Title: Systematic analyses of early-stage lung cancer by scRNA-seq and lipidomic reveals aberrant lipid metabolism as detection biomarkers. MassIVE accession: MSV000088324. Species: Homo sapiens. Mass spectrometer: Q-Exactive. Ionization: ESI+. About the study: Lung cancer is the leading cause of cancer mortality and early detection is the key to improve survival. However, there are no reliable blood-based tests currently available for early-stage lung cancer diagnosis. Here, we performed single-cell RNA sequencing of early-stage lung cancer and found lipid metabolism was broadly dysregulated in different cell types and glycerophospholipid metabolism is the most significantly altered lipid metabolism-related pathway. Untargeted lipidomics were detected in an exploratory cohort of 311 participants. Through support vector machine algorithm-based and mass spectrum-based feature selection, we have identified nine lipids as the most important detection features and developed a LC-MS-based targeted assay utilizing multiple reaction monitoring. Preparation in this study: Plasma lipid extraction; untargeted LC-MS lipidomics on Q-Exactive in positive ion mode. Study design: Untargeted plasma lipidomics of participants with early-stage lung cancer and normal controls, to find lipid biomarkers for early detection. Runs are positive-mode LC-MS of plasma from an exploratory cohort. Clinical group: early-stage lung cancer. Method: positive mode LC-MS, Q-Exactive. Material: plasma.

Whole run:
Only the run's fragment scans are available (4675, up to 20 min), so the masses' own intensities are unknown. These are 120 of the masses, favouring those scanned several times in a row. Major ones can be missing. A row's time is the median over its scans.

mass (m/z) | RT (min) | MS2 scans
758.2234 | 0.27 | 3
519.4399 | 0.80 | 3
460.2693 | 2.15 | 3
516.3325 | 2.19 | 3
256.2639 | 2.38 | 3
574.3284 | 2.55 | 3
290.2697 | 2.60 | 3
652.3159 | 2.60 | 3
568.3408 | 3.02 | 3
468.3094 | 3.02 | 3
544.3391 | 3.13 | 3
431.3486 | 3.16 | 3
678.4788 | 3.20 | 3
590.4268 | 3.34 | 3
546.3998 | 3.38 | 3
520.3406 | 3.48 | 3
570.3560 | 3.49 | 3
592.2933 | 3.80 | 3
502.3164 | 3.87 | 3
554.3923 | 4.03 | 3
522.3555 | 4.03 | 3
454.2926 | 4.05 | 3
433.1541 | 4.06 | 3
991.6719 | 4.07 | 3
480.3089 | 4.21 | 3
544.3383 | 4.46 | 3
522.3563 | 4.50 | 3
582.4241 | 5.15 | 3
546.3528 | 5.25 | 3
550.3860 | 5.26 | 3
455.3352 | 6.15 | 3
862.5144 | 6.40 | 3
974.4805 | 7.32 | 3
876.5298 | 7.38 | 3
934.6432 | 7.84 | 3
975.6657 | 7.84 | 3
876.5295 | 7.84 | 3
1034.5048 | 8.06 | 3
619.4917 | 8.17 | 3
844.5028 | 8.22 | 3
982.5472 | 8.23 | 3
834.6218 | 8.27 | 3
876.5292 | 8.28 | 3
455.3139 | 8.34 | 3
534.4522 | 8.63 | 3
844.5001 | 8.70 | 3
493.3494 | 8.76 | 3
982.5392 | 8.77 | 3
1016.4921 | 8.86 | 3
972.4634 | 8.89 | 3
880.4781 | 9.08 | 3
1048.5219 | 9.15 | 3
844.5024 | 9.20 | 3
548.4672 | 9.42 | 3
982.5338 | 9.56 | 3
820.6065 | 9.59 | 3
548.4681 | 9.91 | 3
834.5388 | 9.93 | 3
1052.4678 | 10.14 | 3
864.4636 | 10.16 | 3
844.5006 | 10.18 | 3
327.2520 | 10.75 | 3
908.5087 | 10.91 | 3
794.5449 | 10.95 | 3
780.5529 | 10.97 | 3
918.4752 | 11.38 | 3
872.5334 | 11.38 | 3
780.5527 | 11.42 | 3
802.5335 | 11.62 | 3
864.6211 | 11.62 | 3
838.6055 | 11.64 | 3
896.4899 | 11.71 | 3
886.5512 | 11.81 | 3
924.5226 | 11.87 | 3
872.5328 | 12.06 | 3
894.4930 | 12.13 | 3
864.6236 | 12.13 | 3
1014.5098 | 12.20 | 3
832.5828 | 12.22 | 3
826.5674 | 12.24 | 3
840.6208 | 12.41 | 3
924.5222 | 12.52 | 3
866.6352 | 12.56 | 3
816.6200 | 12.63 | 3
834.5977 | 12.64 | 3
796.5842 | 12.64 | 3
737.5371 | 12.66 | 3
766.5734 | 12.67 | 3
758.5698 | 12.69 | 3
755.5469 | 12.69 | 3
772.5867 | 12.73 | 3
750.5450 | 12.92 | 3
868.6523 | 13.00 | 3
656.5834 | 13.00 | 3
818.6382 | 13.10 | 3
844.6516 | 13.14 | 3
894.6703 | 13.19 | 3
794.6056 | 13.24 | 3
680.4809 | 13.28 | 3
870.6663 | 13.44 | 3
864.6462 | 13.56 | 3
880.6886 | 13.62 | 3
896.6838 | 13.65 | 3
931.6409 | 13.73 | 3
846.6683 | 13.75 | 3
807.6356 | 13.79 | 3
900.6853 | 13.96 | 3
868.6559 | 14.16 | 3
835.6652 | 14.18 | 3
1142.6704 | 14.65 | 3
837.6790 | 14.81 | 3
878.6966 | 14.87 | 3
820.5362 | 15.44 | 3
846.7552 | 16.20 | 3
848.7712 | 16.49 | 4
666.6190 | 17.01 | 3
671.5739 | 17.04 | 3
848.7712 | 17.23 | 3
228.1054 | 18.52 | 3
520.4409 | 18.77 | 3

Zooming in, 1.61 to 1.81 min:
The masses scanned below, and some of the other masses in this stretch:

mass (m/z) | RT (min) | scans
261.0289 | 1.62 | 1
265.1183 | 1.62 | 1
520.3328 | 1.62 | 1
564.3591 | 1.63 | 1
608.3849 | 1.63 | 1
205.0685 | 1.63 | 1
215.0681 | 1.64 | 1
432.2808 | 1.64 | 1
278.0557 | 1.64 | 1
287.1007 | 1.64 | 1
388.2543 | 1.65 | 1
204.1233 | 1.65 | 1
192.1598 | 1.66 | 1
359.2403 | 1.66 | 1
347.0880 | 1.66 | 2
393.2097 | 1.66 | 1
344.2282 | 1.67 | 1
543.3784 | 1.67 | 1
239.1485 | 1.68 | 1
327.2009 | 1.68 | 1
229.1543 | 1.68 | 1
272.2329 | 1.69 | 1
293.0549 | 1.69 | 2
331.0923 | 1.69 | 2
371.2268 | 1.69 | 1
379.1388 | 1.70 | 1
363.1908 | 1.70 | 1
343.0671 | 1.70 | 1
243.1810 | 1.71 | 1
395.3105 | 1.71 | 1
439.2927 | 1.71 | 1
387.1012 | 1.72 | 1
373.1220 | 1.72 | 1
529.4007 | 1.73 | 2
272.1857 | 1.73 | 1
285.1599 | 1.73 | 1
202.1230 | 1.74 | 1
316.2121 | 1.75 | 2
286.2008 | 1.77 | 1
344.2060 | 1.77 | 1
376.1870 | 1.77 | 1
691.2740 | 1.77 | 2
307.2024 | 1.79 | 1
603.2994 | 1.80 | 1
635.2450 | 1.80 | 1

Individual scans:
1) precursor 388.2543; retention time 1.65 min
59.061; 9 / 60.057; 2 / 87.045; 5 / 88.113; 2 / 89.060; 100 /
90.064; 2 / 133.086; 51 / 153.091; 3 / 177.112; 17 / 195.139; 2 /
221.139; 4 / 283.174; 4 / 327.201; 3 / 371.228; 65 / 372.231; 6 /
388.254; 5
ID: [M+NH4]+ of C16H34O9: Octaethylene glycol, OCCOCCOCCOCCOCCOCCOCCOCCO. Class: Organooxygen compounds.
Peak formulas, by exact mass: m/z 87.045 C4H7O2+; m/z 89.060 C4H9O2+ (piece *CCOCCO); m/z 133.086 C6H13O3+ (piece *CCOCCOCCO); m/z 177.112 C8H17O4+ (piece *CCOCCOCCOCCO); m/z 371.228 C16H35O9+; m/z 388.254 precursor
Ranked candidates for C16H34O9 [M+NH4]+: 0.91 Octaethylene glycol, OCCOCCOCCOCCOCCOCCOCCOCCO; 0.09 something else

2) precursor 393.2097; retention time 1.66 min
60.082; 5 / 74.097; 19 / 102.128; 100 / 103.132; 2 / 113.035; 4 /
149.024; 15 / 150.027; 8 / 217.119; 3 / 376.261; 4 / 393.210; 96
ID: Elutes with scan 1, and the two masses fit one molecule, C16H34O9, as [M+NH4]+ there and [M+Na]+ here. The ion is then C16H34NaO9+.

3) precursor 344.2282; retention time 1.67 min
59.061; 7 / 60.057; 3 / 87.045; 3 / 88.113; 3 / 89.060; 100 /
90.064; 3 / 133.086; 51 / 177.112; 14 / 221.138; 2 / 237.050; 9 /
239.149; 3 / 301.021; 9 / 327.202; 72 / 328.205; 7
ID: [M+NH4]+ of C14H30O8: heptaethylene glycol, OCCOCCOCCOCCOCCOCCOCCO. Class: Organooxygen compounds.
Peak formulas, by exact mass: m/z 89.060 C4H9O2+ (piece *CCOCCO); m/z 133.086 C6H13O3+ (piece *CCOCCOCCO); m/z 177.112 C8H17O4+ (piece *CCOCCOCCOCCO); m/z 327.202 C14H31O8+
Ranked candidates for C14H30O8 [M+NH4]+: 0.94 heptaethylene glycol, OCCOCCOCCOCCOCCOCCOCCO; 0.06 something else

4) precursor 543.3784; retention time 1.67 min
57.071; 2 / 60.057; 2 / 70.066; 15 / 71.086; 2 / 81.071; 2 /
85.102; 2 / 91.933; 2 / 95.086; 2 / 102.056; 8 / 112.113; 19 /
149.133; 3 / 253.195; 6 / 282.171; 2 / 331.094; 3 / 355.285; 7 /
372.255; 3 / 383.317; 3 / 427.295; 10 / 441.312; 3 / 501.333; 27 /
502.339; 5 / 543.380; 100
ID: Neutral losses: C3H6 to 501.333. By mass alone: 112.113 C7H14N+, 102.056 C4H8NO2+, 95.086 C7H11+, 85.102 C6H13+, 81.071 C6H9+, 71.086 C5H11+, 70.066 C4H8N+, 57.071 C4H9+. Candidate ion formulas, none certain: C32H51N2O5+, score 0.19. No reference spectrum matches.

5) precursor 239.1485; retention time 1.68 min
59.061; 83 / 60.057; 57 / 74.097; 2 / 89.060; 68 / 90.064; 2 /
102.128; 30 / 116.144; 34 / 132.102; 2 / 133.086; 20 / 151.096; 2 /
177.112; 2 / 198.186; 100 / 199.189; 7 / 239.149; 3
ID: Best ion formula, uncertain: C10H23O6+. Some main peaks are unassigned, so the spectrum may be mixed.

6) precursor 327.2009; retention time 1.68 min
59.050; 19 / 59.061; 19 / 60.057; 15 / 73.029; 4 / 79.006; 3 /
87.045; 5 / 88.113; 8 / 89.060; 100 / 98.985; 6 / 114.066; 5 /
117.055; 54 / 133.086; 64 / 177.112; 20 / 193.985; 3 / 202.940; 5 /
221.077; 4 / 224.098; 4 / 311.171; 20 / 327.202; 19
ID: Comes out with scan 3, and together they fit one molecule, C14H30O8, as [M+NH4]+ there and [M+H]+ here. [M+H]+ of C14H30O8; best candidate, uncertain: heptaethylene glycol, OCCOCCOCCOCCOCCOCCOCCO.
Peak formulas, by exact mass: m/z 59.050 C3H7O+; m/z 87.045 C4H7O2+; m/z 89.060 C4H9O2+; m/z 117.055 C5H9O3+; m/z 133.086 C6H13O3+; m/z 177.112 C8H17O4+; m/z 311.171 C13H27O8+; m/z 327.202 precursor
Ranked candidates for C14H30O8 [M+H]+: 0.67 heptaethylene glycol, OCCOCCOCCOCCOCCOCCOCCO; 0.33 something else

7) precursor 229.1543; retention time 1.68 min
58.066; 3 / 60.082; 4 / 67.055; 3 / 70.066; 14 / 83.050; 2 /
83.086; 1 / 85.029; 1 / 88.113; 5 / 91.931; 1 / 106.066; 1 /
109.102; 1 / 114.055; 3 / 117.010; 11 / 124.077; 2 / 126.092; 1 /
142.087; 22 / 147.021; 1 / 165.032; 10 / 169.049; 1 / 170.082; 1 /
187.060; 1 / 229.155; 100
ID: The ion is C11H21N2O3+.
Peak formulas, by exact mass: m/z 58.066 C3H8N+; m/z 60.082 C3H10N+; m/z 67.055 C5H7+; m/z 70.066 C4H8N+; m/z 83.050 C5H7O+; m/z 83.086 C6H11+; m/z 85.029 C4H5O2+; m/z 88.113 C5H14N+; m/z 106.066 C7H8N+; m/z 109.102 C8H13+; m/z 114.055 C5H8NO2+; m/z 124.077 C7H10NO+; m/z 126.092 C7H12NO+; m/z 142.087 C7H12NO2+; m/z 170.082 C8H12NO3+; m/z 229.155 precursor
Ranked candidates for C11H20N2O3 [M]+: 0.17 Tmap, CC(C(=O)N1CCCC1C(=O)[O-])[N+](C)(C)C; 0.83 something else

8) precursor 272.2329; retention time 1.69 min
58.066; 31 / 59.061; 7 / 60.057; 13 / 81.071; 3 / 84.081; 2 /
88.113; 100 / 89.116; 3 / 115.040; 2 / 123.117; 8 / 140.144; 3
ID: Candidate ion formulas, none certain: C14H30N3O2+, score 0.64. The first would be C14H29N3O2 as [M+H]+. If C14H30N3O2+: assigned ions: 123.117 C9H15+, 88.113 C5H14N+, 59.061 C2H7N2+, 58.066 C3H8N+. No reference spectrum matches.

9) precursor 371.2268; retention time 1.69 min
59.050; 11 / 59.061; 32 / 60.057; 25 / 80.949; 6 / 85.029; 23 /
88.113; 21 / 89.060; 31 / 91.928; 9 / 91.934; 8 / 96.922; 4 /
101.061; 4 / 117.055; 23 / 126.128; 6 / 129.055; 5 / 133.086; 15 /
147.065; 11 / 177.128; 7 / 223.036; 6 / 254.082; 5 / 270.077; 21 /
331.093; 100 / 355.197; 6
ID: Comes out with scan 1, and together they fit one molecule, C16H34O9, as [M+NH4]+ there and [M+H]+ here. That would make the ion C16H35O9+.

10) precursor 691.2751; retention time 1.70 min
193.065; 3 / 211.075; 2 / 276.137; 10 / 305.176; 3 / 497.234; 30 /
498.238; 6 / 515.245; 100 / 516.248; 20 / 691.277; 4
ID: Neutral formula C39H38N4O8 ([M+H]+); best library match Telmisartan O-acyl-glucuronide, SMILES c1(-c2cc(C)c3nc(CCC)n(Cc4ccc(-c5ccccc5C(=O)OC5OC(C(=O)O)C(O)C(O)C5O)cc4)c3c2)nc2ccccc2n1C. Stereochemistry is not determined.

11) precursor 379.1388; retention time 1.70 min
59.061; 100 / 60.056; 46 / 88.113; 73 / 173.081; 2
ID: By mass alone: 88.113 C5H14N+, 59.061 C2H7N2+. Formula: undetermined. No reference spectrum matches.

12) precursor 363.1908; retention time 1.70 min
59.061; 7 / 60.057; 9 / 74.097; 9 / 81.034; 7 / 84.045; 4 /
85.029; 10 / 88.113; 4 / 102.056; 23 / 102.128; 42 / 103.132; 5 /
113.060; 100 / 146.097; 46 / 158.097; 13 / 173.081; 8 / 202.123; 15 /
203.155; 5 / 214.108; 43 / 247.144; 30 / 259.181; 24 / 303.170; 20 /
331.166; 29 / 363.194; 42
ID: Level 3: C19H26N2O5 | [M+H]+ | Remifentanil Acid or isomer | c1cccc(N(C(=O)CC)C2(C(=O)OC)CCN(CCC(=O)O)CC2)c1.
Peak formulas, by exact mass: m/z 81.034 C5H5O+; m/z 84.045 C4H6NO+; m/z 102.056 C4H8NO2+; m/z 113.060 C6H9O2+; m/z 146.097 C10H12N+; m/z 158.097 C11H12N+; m/z 202.123 C13H16NO+; m/z 203.155 C13H19N2+; m/z 214.108 C10H16NO4+; m/z 247.144 C14H19N2O2+; m/z 259.181 C16H23N2O+; m/z 303.170 C17H23N2O3+; m/z 331.166 C18H23N2O4+; m/z 363.194 precursor

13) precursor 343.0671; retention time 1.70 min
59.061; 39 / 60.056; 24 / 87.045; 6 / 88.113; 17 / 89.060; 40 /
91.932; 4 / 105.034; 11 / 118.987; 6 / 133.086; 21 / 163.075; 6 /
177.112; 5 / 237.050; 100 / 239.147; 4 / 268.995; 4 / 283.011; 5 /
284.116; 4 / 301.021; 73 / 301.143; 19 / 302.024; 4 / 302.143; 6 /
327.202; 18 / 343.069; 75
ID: Neutral losses: C3H6 to 301.021. By mass alone: 89.060 C4H9O2+, 88.113 C5H14N+, 87.045 C4H7O2+, 59.061 C2H7N2+. Candidate ion formulas, none certain: C11H17N2NaO7P+, score 0.22. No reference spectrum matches.

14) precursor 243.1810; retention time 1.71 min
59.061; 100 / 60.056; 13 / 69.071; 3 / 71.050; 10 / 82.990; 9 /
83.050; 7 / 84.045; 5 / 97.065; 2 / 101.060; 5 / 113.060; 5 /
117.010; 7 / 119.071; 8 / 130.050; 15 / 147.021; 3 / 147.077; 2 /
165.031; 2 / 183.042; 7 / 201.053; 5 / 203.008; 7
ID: By mass alone: 84.045 C4H6NO+, 59.061 C2H7N2+. Candidate ion formulas, none certain: C11H23N4O2+, score 0.14. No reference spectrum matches.

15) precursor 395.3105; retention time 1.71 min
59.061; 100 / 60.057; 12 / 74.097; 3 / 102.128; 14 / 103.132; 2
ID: The ion is C19H43N2O6+. Another ion of the same compound would help confirm this.
Peak formulas, by exact mass: m/z 59.061 C2H7N2+; m/z 102.128 C6H16N+

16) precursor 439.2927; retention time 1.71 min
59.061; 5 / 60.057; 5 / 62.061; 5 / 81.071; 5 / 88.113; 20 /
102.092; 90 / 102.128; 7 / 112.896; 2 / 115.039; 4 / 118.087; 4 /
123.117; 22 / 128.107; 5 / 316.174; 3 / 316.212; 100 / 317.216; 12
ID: By mass alone: 123.117 C9H15+, 102.128 C6H16N+, 88.113 C5H14N+, 62.061 C2H8NO+, 59.061 C2H7N2+. Formula: undetermined. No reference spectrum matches.

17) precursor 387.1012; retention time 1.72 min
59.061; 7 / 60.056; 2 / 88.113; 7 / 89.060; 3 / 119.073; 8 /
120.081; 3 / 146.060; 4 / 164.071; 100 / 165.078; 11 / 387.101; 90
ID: [M+H]+ of C19H18N2O5S; best candidate, uncertain: O=C(O)Cc1ccc(CCOc2ccc(CC3SC(=O)NC3=O)cc2)nc1. Class: Phenol ethers.
Peak formulas, by exact mass: m/z 59.061 C2H7N2+; m/z 146.060 C9H8NO+; m/z 164.071 C9H10NO2+; m/z 387.101 precursor
Ranked candidates for C19H18N2O5S [M+H]+: 0.64 O=C(O)Cc1ccc(CCOc2ccc(CC3SC(=O)NC3=O)cc2)nc1; 0.36 something else

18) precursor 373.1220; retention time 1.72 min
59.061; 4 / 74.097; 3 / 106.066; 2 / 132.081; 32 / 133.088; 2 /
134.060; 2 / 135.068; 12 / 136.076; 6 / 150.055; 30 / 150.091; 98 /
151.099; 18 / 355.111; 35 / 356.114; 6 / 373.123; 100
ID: [M+H]+ of C19H20N2O4S, probably Hydroxypioglitazone, CC(O)c1ccc(CCOc2ccc(CC3SC(=O)NC3=O)cc2)nc1. Class: Phenol ethers.
Peak formulas, by exact mass: m/z 132.081 C9H10N+; m/z 136.076 C8H10NO+ (piece *Cc1ccc(C(C)O)cn1); m/z 150.055 C8H8NO2+; m/z 150.091 C9H12NO+ (piece *CCc1ccc(C(C)O)cn1); m/z 355.111 C19H19N2O3S+; m/z 373.123 precursor
Ranked candidates for C19H20N2O4S [M+H]+: 0.81 Hydroxypioglitazone, CC(O)c1ccc(CCOc2ccc(CC3SC(=O)NC3=O)cc2)nc1; 0.06 CCc1ccc(C(O)COc2ccc(CC3SC(=O)NC3=O)cc2)nc1; 0.13 something else

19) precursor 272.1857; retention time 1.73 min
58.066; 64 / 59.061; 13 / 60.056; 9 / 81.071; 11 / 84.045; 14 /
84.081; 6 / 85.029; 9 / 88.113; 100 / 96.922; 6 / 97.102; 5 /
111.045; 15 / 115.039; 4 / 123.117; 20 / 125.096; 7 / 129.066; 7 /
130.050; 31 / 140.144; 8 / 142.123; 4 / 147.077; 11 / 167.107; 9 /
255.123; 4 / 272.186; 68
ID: Ion C14H26NO4+, likely [M+H]+ of C14H25NO4; structure open.
Peak formulas, by exact mass: m/z 58.066 C3H8N+; m/z 81.071 C6H9+; m/z 84.045 C4H6NO+; m/z 84.081 C5H10N+; m/z 85.029 C4H5O2+; m/z 88.113 C5H14N+; m/z 97.102 C7H13+; m/z 111.045 C6H7O2+; m/z 115.039 C5H7O3+; m/z 123.117 C9H15+; m/z 125.096 C8H13O+; m/z 130.050 C5H8NO3+; m/z 140.144 C9H18N+; m/z 167.107 C10H15O2+; m/z 272.186 precursor
Ranked candidates for C14H25NO4 [M+H]+: 0.28 CC1(C)CC(OC(=O)CCCC(=O)O)CC(C)(C)N1; 0.20 COC(=O)CCC(=O)OC1CC(C)(C)NC(C)(C)C1; 0.52 something else

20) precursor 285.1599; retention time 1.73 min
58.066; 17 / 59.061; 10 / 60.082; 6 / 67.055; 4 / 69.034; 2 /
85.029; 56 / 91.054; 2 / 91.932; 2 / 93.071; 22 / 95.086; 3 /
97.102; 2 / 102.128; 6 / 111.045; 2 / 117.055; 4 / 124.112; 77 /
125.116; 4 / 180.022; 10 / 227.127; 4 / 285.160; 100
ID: [M+H]+ of C17H20N2O2; best candidate, uncertain: tropisetron, CN1C2CCC1CC(OC(=O)c1c[nH]c3ccccc13)C2. Class: Indoles and derivatives.
Peak formulas, by exact mass: m/z 58.066 C3H8N+; m/z 59.061 C2H7N2+; m/z 60.082 C3H10N+; m/z 67.055 C5H7+; m/z 85.029 C4H5O2+; m/z 93.071 C7H9+; m/z 124.112 C8H14N+; m/z 285.160 precursor
Ranked candidates for C17H20N2O2 [M+H]+: 0.64 tropisetron, CN1C2CCC1CC(OC(=O)c1c[nH]c3ccccc13)C2; 0.36 something else

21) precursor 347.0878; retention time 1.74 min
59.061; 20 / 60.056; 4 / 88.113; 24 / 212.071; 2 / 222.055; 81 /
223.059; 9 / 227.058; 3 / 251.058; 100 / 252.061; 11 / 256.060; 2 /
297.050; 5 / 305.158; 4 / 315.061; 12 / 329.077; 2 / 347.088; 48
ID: Ion C16H15N2O7+, likely [M+H]+ of C16H14N2O7; structure open. Class: Benzene and substituted derivatives.
Peak formulas, by exact mass: m/z 59.061 C2H7N2+; m/z 222.055 C14H8NO2+; m/z 251.058 C12H11O6+; m/z 297.050 C15H9N2O5+; m/z 315.061 C15H11N2O6+; m/z 347.088 precursor
Ranked candidates for C16H14N2O7 [M+H]+: 0.27 COC(=O)c1c(C)nc(CO)c(C(=O)O)c1-c1ccccc1[N+](=O)[O-]; 0.03 COC(=O)c1c(C)nc(CO)c(C(=O)O)c1-c1cccc([N+](=O)[O-])c1 (in silico); 0.03 COC(=O)c1c(CO)nc(C)c(C(=O)O)c1-c1ccccc1[N+](=O)[O-] (in silico); 0.67 something else

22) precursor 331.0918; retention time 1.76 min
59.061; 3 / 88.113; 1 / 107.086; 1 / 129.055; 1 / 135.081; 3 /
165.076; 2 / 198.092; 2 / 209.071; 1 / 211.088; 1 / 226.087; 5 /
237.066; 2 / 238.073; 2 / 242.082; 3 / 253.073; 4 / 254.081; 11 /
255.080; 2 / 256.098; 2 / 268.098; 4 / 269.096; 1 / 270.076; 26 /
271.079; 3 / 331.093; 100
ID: [M+H]+ of C16H14N2O6; best candidate, uncertain: COC(=O)c1c(C)nc(C)c(C(=O)O)c1-c1ccccc1[N+](=O)[O-].
Peak formulas, by exact mass: m/z 59.061 C2H7N2+; m/z 129.055 C6H9O3+; m/z 135.081 C9H11O+; m/z 198.092 C13H12NO+; m/z 209.071 C13H9N2O+; m/z 211.088 C13H11N2O+; m/z 226.087 C14H12NO2+; m/z 237.066 C14H9N2O2+; m/z 238.073 C11H12NO5+; m/z 242.082 C14H12NO3+; m/z 253.073 C12H13O6+; m/z 254.081 C15H12NO3+; m/z 255.080 C14H11N2O3+; m/z 256.098 C15H14NO3+; m/z 269.096 C15H13N2O3+; m/z 270.076 C15H12NO4+; m/z 331.093 precursor
Ranked candidates for C16H14N2O6 [M+H]+: 0.60 COC(=O)c1c(C)nc(C)c(C(=O)O)c1-c1ccccc1[N+](=O)[O-]; 0.40 something else

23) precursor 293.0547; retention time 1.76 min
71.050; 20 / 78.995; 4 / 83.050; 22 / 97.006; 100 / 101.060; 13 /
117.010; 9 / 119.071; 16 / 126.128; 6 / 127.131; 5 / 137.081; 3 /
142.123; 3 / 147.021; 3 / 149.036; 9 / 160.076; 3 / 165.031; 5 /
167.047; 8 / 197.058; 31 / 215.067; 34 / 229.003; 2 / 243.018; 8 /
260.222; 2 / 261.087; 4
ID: Ion C7H19O8P2+, likely [M+H]+ of C7H18O8P2; structure open. Class: Organic phosphonic acids and derivatives.
Peak formulas, by exact mass: m/z 71.050 C4H7O+; m/z 83.050 C5H7O+; m/z 97.006 CH6O3P+; m/z 101.060 C5H9O2+; m/z 119.071 C5H11O3+; m/z 149.036 C5H10O3P+; m/z 165.031 C5H10O4P+; m/z 167.047 C5H12O4P+; m/z 197.058 C6H14O5P+; m/z 243.018 C6H13O6P2+
Ranked candidates for C7H18O8P2 [M+H]+: 0.46 CP(=O)(O)OCC(CO)(CO)COP(C)(=O)O; 0.54 something else

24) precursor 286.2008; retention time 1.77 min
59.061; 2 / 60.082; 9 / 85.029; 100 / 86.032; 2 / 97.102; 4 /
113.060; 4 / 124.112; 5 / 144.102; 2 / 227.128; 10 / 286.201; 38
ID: The ion is C15H28NO4+. Class: Fatty Acyls.
Peak formulas, by exact mass: m/z 60.082 C3H10N+; m/z 85.029 C4H5O2+; m/z 113.060 C6H9O2+; m/z 124.112 C8H14N+; m/z 227.128 C12H19O4+; m/z 286.201 precursor

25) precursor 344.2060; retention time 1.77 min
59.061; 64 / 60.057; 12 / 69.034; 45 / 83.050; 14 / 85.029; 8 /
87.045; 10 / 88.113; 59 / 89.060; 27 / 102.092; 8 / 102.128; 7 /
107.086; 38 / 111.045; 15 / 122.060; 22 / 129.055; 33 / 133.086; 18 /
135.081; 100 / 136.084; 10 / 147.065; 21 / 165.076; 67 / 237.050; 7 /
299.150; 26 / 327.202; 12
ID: Neutral losses: C2H7N to 299.150. By mass alone: 107.086 C8H11+, 102.128 C6H16N+, 89.060 C4H9O2+, 88.113 C5H14N+, 87.045 C4H7O2+, 85.029 C4H5O2+, 59.061 C2H7N2+. Formula: undetermined. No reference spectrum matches.

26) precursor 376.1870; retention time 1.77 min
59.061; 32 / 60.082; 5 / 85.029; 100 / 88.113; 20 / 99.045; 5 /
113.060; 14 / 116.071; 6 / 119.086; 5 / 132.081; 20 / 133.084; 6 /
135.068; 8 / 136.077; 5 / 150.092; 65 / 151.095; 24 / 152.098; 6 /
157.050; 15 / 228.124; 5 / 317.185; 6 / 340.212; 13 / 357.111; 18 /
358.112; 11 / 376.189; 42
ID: Neutral losses: HCl to 340.212. By mass alone: 132.081 C9H10N+, 116.071 C5H10NO2+, 88.113 C5H14N+, 85.029 C4H5O2+, 59.061 C2H7N2+. Candidate ion formulas, none certain: C19H26N3O5+, score 0.20. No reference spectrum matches.

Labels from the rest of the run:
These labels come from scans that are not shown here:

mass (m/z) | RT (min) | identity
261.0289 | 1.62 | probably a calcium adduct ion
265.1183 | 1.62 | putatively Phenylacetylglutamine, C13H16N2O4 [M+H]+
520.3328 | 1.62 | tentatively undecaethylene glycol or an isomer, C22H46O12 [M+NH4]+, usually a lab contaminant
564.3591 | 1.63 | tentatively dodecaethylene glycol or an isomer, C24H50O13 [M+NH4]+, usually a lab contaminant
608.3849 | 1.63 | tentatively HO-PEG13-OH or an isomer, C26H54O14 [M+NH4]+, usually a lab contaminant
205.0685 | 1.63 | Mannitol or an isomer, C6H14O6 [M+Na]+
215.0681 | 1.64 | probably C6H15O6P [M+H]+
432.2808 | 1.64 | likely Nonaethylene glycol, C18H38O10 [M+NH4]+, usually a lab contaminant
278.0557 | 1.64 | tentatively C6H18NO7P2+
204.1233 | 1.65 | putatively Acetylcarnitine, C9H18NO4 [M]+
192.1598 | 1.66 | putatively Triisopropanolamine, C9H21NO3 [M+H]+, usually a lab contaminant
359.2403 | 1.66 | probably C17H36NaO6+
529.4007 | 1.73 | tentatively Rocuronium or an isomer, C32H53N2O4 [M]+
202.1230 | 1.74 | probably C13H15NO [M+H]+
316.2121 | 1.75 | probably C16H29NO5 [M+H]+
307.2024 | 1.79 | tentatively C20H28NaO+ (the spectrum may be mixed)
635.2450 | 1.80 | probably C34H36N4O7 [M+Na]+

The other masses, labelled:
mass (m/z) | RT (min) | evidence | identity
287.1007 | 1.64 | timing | probably [M+Na]+ of the molecule that gives 265.1183 (putatively Phenylacetylglutamine)
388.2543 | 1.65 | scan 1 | Octaethylene glycol, C16H34O9 [M+NH4]+, usually a lab contaminant
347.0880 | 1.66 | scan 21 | probably C16H14N2O7 [M+H]+
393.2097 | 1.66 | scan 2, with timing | probably [M+Na]+ of the molecule that gives 388.2543 (Octaethylene glycol), usually a lab contaminant
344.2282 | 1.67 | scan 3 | heptaethylene glycol, C14H30O8 [M+NH4]+, usually a lab contaminant
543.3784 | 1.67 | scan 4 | unassigned
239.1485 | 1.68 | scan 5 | tentatively C10H23O6+ (the spectrum may be mixed)
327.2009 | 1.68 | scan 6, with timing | probably [M+H]+ of the molecule that gives 344.2282 (heptaethylene glycol), usually a lab contaminant
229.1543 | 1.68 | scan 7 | C11H21N2O3+
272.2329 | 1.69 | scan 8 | unassigned
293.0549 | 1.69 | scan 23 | probably C7H18O8P2 [M+H]+
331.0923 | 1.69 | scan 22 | tentatively COC(=O)c1c(C)nc(C)c(C(=O)O)c1-c1ccccc1[N+](=O)[O-], C16H14N2O6 [M+H]+
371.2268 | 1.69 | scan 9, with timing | probably [M+H]+ of the molecule that gives 388.2543 (Octaethylene glycol), usually a lab contaminant
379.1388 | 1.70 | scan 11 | unassigned
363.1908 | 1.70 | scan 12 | tentatively Remifentanil Acid or an isomer, C19H26N2O5 [M+H]+
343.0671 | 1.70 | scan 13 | unassigned
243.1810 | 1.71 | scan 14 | unassigned
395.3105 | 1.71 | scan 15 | probably C19H43N2O6+
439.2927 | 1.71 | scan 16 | unassigned
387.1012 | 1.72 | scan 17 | tentatively O=C(O)Cc1ccc(CCOc2ccc(CC3SC(=O)NC3=O)cc2)nc1, C19H18N2O5S [M+H]+
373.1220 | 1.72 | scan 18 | likely Hydroxypioglitazone, C19H20N2O4S [M+H]+
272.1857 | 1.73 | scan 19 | probably C14H25NO4 [M+H]+
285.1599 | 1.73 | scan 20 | tentatively tropisetron, C17H20N2O2 [M+H]+
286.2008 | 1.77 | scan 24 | C15H28NO4+
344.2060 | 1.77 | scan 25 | unassigned
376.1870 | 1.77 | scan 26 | unassigned
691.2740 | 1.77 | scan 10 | putatively Telmisartan O-acyl-glucuronide or an isomer, C39H38N4O8 [M+H]+
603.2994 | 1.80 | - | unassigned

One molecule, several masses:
- At 1.62 min, 2 masses probably come from one molecule, putatively Phenylacetylglutamine (C13H16N2O4): 265.1183 [M+H]+ and 287.1007 [M+Na]+.
- At 1.65 min, 3 masses probably come from one molecule, Octaethylene glycol (C16H34O9), usually a lab contaminant: 388.2543 [M+NH4]+, 371.2268 [M+H]+ and 393.2097 [M+Na]+.
- At 1.67 min, 2 masses probably come from one molecule, heptaethylene glycol (C14H30O8), usually a lab contaminant: 344.2282 [M+NH4]+ and 327.2009 [M+H]+.